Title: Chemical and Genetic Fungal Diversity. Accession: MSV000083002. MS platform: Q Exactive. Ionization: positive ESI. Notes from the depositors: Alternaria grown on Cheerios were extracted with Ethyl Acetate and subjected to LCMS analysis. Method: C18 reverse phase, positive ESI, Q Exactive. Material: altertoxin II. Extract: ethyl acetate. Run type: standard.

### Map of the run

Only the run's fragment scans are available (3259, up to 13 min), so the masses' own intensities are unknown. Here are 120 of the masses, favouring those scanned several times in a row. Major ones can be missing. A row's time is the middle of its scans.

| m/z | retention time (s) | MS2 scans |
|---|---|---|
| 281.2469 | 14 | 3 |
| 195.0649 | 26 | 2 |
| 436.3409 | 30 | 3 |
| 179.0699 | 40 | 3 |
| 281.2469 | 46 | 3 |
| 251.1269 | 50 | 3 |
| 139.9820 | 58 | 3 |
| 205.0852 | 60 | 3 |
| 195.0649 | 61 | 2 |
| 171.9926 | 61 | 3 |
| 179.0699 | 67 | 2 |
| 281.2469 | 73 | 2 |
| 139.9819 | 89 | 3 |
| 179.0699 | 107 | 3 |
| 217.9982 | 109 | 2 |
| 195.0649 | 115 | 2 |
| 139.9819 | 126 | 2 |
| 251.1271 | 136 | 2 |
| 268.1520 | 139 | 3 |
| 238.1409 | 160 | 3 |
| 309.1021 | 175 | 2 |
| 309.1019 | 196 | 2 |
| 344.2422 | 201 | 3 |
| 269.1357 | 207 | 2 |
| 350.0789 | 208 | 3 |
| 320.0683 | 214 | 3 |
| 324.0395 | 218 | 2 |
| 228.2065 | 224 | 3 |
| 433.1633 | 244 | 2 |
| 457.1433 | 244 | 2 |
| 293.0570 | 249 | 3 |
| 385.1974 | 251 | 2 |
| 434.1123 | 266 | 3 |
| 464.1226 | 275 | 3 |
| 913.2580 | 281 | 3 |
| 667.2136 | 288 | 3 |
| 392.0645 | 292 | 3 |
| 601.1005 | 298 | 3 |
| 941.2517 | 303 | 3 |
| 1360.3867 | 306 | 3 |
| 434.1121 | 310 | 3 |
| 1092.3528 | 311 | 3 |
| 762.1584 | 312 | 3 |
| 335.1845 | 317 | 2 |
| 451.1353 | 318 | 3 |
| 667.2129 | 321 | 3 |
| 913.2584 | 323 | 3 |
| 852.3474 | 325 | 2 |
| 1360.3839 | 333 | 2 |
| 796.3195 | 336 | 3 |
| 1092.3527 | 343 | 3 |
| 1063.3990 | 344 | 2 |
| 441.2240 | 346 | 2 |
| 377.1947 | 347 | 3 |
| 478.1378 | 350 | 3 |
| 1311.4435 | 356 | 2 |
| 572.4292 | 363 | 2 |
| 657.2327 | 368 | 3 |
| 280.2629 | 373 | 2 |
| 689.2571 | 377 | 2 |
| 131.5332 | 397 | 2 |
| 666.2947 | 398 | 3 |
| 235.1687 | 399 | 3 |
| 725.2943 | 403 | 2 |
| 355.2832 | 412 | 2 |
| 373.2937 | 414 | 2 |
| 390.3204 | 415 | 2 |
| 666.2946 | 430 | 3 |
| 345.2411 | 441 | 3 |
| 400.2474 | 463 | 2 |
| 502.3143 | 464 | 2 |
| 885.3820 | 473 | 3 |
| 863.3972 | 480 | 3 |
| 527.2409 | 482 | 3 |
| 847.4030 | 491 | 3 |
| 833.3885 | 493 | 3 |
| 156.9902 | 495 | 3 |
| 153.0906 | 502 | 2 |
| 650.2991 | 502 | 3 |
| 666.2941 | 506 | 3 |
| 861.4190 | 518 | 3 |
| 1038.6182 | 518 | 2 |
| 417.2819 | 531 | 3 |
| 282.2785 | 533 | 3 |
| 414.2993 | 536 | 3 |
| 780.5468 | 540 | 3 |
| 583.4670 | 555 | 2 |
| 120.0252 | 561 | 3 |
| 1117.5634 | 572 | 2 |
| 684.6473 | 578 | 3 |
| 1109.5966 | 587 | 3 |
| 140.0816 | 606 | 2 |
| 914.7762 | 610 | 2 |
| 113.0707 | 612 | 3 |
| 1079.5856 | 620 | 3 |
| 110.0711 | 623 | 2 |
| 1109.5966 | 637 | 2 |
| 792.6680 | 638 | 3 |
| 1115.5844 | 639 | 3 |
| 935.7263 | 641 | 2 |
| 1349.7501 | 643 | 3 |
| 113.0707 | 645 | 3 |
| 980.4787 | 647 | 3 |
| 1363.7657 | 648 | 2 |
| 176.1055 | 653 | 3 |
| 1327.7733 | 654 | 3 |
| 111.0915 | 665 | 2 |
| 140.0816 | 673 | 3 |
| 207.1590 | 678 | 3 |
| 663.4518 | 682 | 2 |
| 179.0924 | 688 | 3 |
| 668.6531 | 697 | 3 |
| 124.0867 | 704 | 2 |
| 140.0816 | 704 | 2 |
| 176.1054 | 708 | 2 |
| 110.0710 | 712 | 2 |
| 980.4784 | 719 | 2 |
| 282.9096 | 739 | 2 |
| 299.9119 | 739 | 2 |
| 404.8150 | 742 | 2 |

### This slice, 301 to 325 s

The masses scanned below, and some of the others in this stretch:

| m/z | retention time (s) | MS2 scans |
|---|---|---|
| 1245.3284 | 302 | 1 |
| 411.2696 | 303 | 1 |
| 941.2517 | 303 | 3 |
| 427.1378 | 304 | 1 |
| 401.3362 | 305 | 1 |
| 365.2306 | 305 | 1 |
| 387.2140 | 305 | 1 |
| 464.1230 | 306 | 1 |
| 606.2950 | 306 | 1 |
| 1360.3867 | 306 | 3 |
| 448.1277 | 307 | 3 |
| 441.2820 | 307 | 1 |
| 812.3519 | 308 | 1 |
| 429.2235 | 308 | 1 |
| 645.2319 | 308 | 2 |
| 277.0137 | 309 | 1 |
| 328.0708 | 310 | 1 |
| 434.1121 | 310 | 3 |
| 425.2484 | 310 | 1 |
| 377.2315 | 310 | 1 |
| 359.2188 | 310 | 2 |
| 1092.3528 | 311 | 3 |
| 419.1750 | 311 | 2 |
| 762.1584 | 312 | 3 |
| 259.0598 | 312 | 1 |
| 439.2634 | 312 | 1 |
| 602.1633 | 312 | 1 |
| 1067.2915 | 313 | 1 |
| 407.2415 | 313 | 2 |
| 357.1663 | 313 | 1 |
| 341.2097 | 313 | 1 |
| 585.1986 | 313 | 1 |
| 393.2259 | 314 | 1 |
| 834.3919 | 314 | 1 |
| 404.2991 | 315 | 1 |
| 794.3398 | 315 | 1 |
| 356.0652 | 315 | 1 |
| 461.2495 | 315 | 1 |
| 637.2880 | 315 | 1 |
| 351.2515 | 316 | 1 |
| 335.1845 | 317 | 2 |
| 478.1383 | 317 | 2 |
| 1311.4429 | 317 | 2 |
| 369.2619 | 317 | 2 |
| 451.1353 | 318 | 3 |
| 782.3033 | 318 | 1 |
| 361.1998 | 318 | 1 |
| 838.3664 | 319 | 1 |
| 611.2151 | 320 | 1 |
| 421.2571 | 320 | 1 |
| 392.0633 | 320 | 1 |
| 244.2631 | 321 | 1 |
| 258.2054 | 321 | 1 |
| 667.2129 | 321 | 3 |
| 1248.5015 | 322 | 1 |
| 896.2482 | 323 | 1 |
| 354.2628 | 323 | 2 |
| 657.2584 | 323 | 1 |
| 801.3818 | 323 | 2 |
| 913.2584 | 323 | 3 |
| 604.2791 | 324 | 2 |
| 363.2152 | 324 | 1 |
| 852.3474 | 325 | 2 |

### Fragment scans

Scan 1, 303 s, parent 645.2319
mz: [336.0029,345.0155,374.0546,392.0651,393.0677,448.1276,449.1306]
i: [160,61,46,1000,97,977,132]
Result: Ion formula probably C33H39O13+. What was isolated is the M+2 isotope of that ion.

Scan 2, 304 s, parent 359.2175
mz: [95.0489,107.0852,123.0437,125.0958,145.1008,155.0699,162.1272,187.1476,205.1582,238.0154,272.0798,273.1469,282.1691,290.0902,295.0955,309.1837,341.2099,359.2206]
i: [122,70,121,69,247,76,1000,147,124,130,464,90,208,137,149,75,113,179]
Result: Ion formula probably C17H31N2O6+. This scan alone may not settle the call. Confidence 0.72.
Peaks:
- 95.0489 C6H7O+
- 107.0852 C8H11+
- 123.0437 C7H7O2+
- 125.0958 C8H13O+
- 145.1008 C11H13+
- 155.0699 C8H11O3+
- 162.1272 C11H16N+
- 187.1476 C14H19+
- 205.1582 C14H21O+
- 282.1691 C15H24NO4+
- 359.2206 precursor

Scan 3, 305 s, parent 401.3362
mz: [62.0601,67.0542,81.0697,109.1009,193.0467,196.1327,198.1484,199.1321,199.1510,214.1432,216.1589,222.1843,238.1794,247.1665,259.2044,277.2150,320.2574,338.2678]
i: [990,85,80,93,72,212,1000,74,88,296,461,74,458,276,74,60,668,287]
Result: Fragments with one fitting formula: 109.1009 C8H13+, 81.0697 C6H9+, 67.0542 C5H7+, 62.0601 C2H8NO+. Ranked ion formulas (unconfirmed): C22H45N2O4+, score 0.41.

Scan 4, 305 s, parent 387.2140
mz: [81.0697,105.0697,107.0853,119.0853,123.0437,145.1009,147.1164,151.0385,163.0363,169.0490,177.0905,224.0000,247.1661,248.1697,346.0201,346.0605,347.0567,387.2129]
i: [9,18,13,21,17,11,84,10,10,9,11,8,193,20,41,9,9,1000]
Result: Likely formula C21H32O5 ([M+Na]+, ion C21H32NaO5+). This scan alone may not settle the call. Confidence 0.83.
Peaks:
- 81.0697 C6H9+
- 105.0697 C8H9+
- 107.0853 C8H11+
- 119.0853 C9H11+
- 123.0437 C7H7O2+
- 145.1009 C11H13+
- 147.1164 C11H15+
- 151.0385 C8H7O3+
- 163.0363 C7H8NaO3+
- 169.0490 C8H9O4+
- 177.0905 C11H13O2+
- 247.1661 C14H24NaO2+
- 387.2129 precursor

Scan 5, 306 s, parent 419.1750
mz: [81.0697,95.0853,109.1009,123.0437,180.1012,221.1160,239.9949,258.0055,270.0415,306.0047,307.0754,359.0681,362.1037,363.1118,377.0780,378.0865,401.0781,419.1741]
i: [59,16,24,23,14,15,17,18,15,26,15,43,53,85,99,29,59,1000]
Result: Mass differences fit C4H8 to 363.1118. Fragments with one fitting formula: 123.0437 C7H7O2+, 109.1009 C8H13+, 95.0853 C7H11+, 81.0697 C6H9+.

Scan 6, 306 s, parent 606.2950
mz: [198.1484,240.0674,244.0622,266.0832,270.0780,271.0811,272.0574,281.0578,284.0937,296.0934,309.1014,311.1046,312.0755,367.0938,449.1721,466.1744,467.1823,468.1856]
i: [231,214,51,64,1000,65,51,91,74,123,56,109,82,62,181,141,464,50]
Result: Ranked ion formulas (unconfirmed): C37H40N3O5+, score 0.11.

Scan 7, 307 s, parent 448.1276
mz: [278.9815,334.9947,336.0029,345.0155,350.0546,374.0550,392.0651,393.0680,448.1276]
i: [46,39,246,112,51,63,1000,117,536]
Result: Reads as metal adduct ion. Confidence 0.50.

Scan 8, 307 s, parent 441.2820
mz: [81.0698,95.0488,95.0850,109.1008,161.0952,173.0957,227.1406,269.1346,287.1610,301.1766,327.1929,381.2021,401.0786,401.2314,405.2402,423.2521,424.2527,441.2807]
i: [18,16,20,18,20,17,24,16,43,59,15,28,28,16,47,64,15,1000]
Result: Fragments with one fitting formula: 109.1008 C8H13+, 95.0850 C7H11+, 95.0488 C6H7O+, 81.0698 C6H9+.

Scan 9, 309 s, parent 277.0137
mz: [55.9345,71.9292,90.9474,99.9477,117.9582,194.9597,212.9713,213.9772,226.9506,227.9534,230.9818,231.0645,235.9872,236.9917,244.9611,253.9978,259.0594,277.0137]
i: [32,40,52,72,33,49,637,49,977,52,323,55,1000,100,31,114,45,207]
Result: Reads as inorganic or metal-containing ion. Confidence 0.80.

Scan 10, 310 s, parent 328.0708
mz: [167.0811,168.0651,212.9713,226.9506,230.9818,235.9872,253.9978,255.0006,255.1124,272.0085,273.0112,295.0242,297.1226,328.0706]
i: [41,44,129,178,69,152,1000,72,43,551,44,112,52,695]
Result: Probably not a sample metabolite as such: iron adduct ion, FeC12H20N2O5+. Confidence 0.50.

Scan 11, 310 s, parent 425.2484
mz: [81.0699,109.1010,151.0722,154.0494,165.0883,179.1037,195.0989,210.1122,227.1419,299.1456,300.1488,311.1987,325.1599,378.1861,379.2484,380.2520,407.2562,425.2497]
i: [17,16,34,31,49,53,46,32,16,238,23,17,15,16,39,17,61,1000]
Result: Ion formula probably C21H38NaO7+. This scan alone may not settle the call. Confidence 0.56.
Peaks:
- 81.0699 C6H9+
- 109.1010 C8H13+
- 151.0722 C7H12NaO2+
- 165.0883 C8H14NaO2+
- 179.1037 C9H16NaO2+
- 195.0989 C9H16NaO3+
- 227.1419 C16H19O+
- 299.1456 C13H24NaO6+
- 425.2497 precursor

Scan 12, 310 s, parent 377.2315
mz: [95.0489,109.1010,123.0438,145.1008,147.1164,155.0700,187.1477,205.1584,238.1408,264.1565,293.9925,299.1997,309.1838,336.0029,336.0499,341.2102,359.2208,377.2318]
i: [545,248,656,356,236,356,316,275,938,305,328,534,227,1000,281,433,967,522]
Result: Likely formula C22H32O5 ([M+H]+, ion C22H33O5+). Confidence 0.91. Likely class: Prenol lipids.
Peaks:
- 95.0489 C6H7O+
- 109.1010 C8H13+
- 123.0438 C7H7O2+
- 145.1008 C11H13+
- 147.1164 C11H15+
- 155.0700 C8H11O3+
- 187.1477 C14H19+
- 205.1584 C14H21O+
- 299.1997 C20H27O2+
- 309.1838 C21H25O2+
- 341.2102 C22H29O3+
- 359.2208 C22H31O4+
- 377.2318 precursor

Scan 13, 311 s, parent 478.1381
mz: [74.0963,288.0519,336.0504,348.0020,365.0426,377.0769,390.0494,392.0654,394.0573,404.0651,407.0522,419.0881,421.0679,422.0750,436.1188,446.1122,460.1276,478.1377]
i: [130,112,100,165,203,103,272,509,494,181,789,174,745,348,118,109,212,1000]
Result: Mass differences fit H2O to 460.1276, CH4O to 446.1122, C4H8 to 422.0750. Fragments with one fitting formula: 74.0963 C4H12N+.

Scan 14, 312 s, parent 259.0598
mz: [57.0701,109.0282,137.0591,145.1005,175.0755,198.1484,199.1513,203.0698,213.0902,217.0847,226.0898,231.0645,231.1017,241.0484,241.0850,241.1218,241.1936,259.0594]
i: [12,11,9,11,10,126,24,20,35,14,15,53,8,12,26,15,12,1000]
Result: Likely formula C14H10O5 ([M+H]+, ion C14H11O5+).

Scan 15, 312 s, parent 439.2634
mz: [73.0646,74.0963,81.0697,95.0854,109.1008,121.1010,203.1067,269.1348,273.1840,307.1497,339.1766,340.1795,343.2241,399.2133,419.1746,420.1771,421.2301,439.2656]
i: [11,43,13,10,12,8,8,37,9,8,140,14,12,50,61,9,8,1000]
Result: Fragments with one fitting formula: 121.1010 C9H13+, 109.1008 C8H13+, 95.0854 C7H11+, 81.0697 C6H9+, 74.0963 C4H12N+, 73.0646 C4H9O+.

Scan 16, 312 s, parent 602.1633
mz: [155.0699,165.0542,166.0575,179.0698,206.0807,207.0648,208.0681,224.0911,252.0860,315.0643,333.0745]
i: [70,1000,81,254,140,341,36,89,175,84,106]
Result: Fragments with one fitting formula: 155.0699 C8H11O3+.

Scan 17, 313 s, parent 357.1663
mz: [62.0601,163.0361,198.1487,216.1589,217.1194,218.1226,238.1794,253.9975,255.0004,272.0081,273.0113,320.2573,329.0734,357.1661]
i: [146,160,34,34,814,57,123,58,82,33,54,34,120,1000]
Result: Ion formula probably C19H26NaO5+. This ion alone may not settle the call. Confidence 0.85.
Peaks:
- 163.0361 C7H8NaO3+
- 217.1194 C12H18NaO2+
- 357.1661 precursor

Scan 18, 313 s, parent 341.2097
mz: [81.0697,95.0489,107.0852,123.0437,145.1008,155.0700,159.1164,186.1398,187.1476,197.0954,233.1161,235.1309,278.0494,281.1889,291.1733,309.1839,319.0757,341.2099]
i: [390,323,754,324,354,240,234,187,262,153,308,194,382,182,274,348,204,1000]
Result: Elutes with scan 12, and the two masses fit one molecule, C22H32O5, as [M+H]+ there and [M+H-2H2O]+ here. The ion is then C22H29O3+.
Peaks:
- 81.0697 C6H9+
- 95.0489 C6H7O+
- 107.0852 C8H11+
- 123.0437 C7H7O2+
- 145.1008 C11H13+
- 155.0700 C8H11O3+
- 159.1164 C12H15+
- 186.1398 C14H18+•
- 187.1476 C14H19+
- 197.0954 C14H13O+
- 233.1161 C14H17O3+
- 281.1889 C20H25O+
- 291.1733 C21H23O+
- 309.1839 C21H25O2+
- 341.2099 precursor

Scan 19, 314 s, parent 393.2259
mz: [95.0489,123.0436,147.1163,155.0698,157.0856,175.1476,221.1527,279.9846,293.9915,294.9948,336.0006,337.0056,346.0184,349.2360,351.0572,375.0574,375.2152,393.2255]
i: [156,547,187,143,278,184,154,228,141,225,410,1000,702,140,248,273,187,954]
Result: Composition C22H33O6+; not identified further. This scan alone may not settle the call.

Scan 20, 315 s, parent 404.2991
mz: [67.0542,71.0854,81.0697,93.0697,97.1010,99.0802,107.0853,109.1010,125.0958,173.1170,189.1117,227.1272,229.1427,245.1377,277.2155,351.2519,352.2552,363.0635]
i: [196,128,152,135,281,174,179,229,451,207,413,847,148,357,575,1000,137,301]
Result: Likely formula C21H38O6 ([M+NH4]+, ion C21H42NO6+). Confidence 0.98.
Peaks:
- 67.0542 C5H7+
- 71.0854 C5H11+
- 81.0697 C6H9+
- 93.0697 C7H9+
- 97.1010 C7H13+
- 99.0802 C6H11O+
- 107.0853 C8H11+
- 109.1010 C8H13+
- 125.0958 C8H13O+
- 173.1170 C9H17O3+
- 189.1117 C9H17O4+
- 229.1427 C12H21O4+
- 245.1377 C12H21O5+
- 277.2155 C18H29O2+
- 351.2519 C21H35O4+

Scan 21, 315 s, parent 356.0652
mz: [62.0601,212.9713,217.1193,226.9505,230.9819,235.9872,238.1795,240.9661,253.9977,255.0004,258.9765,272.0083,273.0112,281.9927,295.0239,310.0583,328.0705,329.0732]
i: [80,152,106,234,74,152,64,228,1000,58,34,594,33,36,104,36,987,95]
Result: Mass differences fit CO to 328.0705. Fragments with one fitting formula: 62.0601 C2H8NO+. Ranked ion formulas (unconfirmed): C11H20NO8P2+, score 0.15.

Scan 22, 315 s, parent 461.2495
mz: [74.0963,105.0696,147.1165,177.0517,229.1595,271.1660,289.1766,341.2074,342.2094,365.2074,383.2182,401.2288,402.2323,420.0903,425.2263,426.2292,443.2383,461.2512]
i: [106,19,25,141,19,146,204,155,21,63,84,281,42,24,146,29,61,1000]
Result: Likely formula C24H38O7 ([M+Na]+, ion C24H38NaO7+). Confidence 0.97. Likely class: Prenol lipids.
Peaks:
- 105.0696 C8H9+
- 147.1165 C11H15+
- 177.0517 C8H10NaO3+
- 271.1660 C16H24NaO2+
- 289.1766 C16H26NaO3+
- 341.2074 C20H30NaO3+
- 383.2182 C22H32NaO4+
- 401.2288 C22H34NaO5+
- 443.2383 C24H36NaO6+
- 461.2512 precursor

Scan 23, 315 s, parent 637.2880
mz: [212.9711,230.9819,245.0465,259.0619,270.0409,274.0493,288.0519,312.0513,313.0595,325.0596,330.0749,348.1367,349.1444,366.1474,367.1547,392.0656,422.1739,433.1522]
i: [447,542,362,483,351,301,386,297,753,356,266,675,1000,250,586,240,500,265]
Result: Ranked ion formulas (unconfirmed): C30H45N4O9S+, score 0.12.

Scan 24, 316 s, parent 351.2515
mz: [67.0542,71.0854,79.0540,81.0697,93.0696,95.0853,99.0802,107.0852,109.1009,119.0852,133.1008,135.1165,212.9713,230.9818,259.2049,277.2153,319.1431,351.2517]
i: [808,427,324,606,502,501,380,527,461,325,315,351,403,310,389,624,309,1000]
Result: Appears at about the same time as scan 20, and together they fit one molecule, C21H38O6, as [M+NH4]+ there and [M+H-2H2O]+ here. So this ion is probably C21H35O4+.
Peaks:
- 67.0542 C5H7+
- 71.0854 C5H11+
- 79.0540 C6H7+
- 81.0697 C6H9+
- 93.0696 C7H9+
- 95.0853 C7H11+
- 99.0802 C6H11O+
- 107.0852 C8H11+
- 109.1009 C8H13+
- 119.0852 C9H11+
- 133.1008 C10H13+
- 135.1165 C10H15+
- 259.2049 C18H27O+
- 277.2153 C18H29O2+
- 351.2517 precursor

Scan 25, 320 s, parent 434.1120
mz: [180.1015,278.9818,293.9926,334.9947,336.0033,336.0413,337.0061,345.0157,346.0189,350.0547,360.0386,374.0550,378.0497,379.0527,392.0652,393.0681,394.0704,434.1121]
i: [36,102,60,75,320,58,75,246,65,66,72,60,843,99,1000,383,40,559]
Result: Mass differences fit C3H6 to 392.0652, C4H8 to 378.0497.

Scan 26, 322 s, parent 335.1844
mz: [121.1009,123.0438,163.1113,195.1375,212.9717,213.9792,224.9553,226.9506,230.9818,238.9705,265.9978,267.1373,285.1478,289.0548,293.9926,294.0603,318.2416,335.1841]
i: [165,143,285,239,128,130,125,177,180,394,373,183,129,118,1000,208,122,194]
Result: Ion formula probably C19H27O5+. Much of the strong signal is not assigned to this ion.

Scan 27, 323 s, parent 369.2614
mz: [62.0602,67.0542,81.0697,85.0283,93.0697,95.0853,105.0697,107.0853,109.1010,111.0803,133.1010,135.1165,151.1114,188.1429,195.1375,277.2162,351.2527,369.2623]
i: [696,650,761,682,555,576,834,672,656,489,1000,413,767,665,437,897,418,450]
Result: Appears at about the same time as scan 20, and together they fit one molecule, C21H38O6, as [M+NH4]+ there and [M+H-H2O]+ here. The ion is then C21H37O5+.
Peaks:
- 67.0542 C5H7+
- 81.0697 C6H9+
- 85.0283 C4H5O2+
- 93.0697 C7H9+
- 95.0853 C7H11+
- 105.0697 C8H9+
- 107.0853 C8H11+
- 109.1010 C8H13+
- 111.0803 C7H11O+
- 133.1010 C10H13+
- 135.1165 C10H15+
- 151.1114 C10H15O+
- 195.1375 C12H19O2+
- 277.2162 C18H29O2+
- 351.2527 C21H35O4+
- 369.2623 precursor

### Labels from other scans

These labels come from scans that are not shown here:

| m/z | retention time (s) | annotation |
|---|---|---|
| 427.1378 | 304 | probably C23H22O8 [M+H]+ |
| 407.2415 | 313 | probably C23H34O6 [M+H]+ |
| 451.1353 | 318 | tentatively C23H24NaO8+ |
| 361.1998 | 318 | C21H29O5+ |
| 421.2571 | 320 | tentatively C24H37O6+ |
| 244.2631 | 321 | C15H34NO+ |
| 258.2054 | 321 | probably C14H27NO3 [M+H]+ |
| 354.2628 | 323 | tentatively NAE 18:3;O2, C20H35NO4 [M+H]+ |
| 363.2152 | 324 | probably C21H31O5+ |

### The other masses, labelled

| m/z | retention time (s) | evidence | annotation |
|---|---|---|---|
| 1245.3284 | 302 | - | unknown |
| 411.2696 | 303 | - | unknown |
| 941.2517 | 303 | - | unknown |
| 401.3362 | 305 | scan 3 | unknown |
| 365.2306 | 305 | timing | probably [M+H]+ of the molecule that gives 387.2140 (C21H32O5) |
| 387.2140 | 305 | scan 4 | probably C21H32O5 [M+Na]+ |
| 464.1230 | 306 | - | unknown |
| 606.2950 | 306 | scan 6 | unknown |
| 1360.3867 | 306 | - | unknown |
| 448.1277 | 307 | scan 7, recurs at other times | probably a metal adduct ion (perhaps background, or a peak's tail) |
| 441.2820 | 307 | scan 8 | unknown |
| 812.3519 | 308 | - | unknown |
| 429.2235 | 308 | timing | probably [M+Na]+ of the molecule that gives 407.2415 (C23H34O6) |
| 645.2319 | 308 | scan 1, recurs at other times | perhaps an isotope peak of C33H39O13+ (perhaps background, or a peak's tail) |
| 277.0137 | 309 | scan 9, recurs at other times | probably an inorganic or metal-containing ion (perhaps background, or a peak's tail) |
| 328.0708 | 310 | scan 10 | probably an iron adduct ion |
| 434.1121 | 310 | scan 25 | unknown |
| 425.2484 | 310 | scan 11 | tentatively C21H38NaO7+ |
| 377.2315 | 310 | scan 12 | probably C22H32O5 [M+H]+ |
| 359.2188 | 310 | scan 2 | tentatively C17H31N2O6+ |
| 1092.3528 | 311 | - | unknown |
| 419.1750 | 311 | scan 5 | unknown |
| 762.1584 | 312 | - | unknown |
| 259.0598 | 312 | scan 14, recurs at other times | probably C14H10O5 [M+H]+ (perhaps background, or a peak's tail) |
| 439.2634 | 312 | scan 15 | unknown |
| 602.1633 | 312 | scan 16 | unknown |
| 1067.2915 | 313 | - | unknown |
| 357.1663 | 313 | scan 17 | tentatively C19H26NaO5+ |
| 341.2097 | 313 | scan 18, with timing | probably [M+H-2H2O]+ of the molecule that gives 377.2315 (C22H32O5) |
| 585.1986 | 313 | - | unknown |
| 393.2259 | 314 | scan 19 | probably C22H33O6+ |
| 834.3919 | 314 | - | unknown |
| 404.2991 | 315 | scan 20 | probably C21H38O6 [M+NH4]+ |
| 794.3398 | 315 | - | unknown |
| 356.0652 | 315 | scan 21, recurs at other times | unknown (perhaps background, or a peak's tail) |
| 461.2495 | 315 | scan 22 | probably C24H38O7 [M+Na]+ |
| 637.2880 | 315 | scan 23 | unknown |
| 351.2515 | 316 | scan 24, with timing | probably [M+H-2H2O]+ of the molecule that gives 404.2991 (C21H38O6) |
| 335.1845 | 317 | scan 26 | tentatively C19H27O5+ (the spectrum may be mixed) |
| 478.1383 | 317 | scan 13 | unknown |
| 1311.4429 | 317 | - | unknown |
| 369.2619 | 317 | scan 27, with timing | probably [M+H-H2O]+ of the molecule that gives 404.2991 (C21H38O6) |
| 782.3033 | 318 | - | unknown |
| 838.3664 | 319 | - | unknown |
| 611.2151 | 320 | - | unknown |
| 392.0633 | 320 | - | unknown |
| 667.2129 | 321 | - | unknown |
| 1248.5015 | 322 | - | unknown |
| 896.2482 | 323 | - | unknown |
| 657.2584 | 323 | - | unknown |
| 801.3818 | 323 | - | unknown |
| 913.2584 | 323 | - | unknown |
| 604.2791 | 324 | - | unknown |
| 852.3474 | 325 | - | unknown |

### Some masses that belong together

- At 305 s, 2 masses probably come from one molecule, C21H32O5: 387.2140 [M+Na]+ and 365.2306 [M+H]+.
- At 310 s, 2 masses probably come from one molecule, C22H32O5: 377.2315 [M+H]+ and 341.2097 [M+H-2H2O]+.
- At 313 s, 2 masses probably come from one molecule, C23H34O6: 407.2415 [M+H]+ and 429.2235 [M+Na]+.
- At 315 s, 3 masses probably come from one molecule, C21H38O6: 404.2991 [M+NH4]+, 369.2619 [M+H-H2O]+ and 351.2515 [M+H-2H2O]+.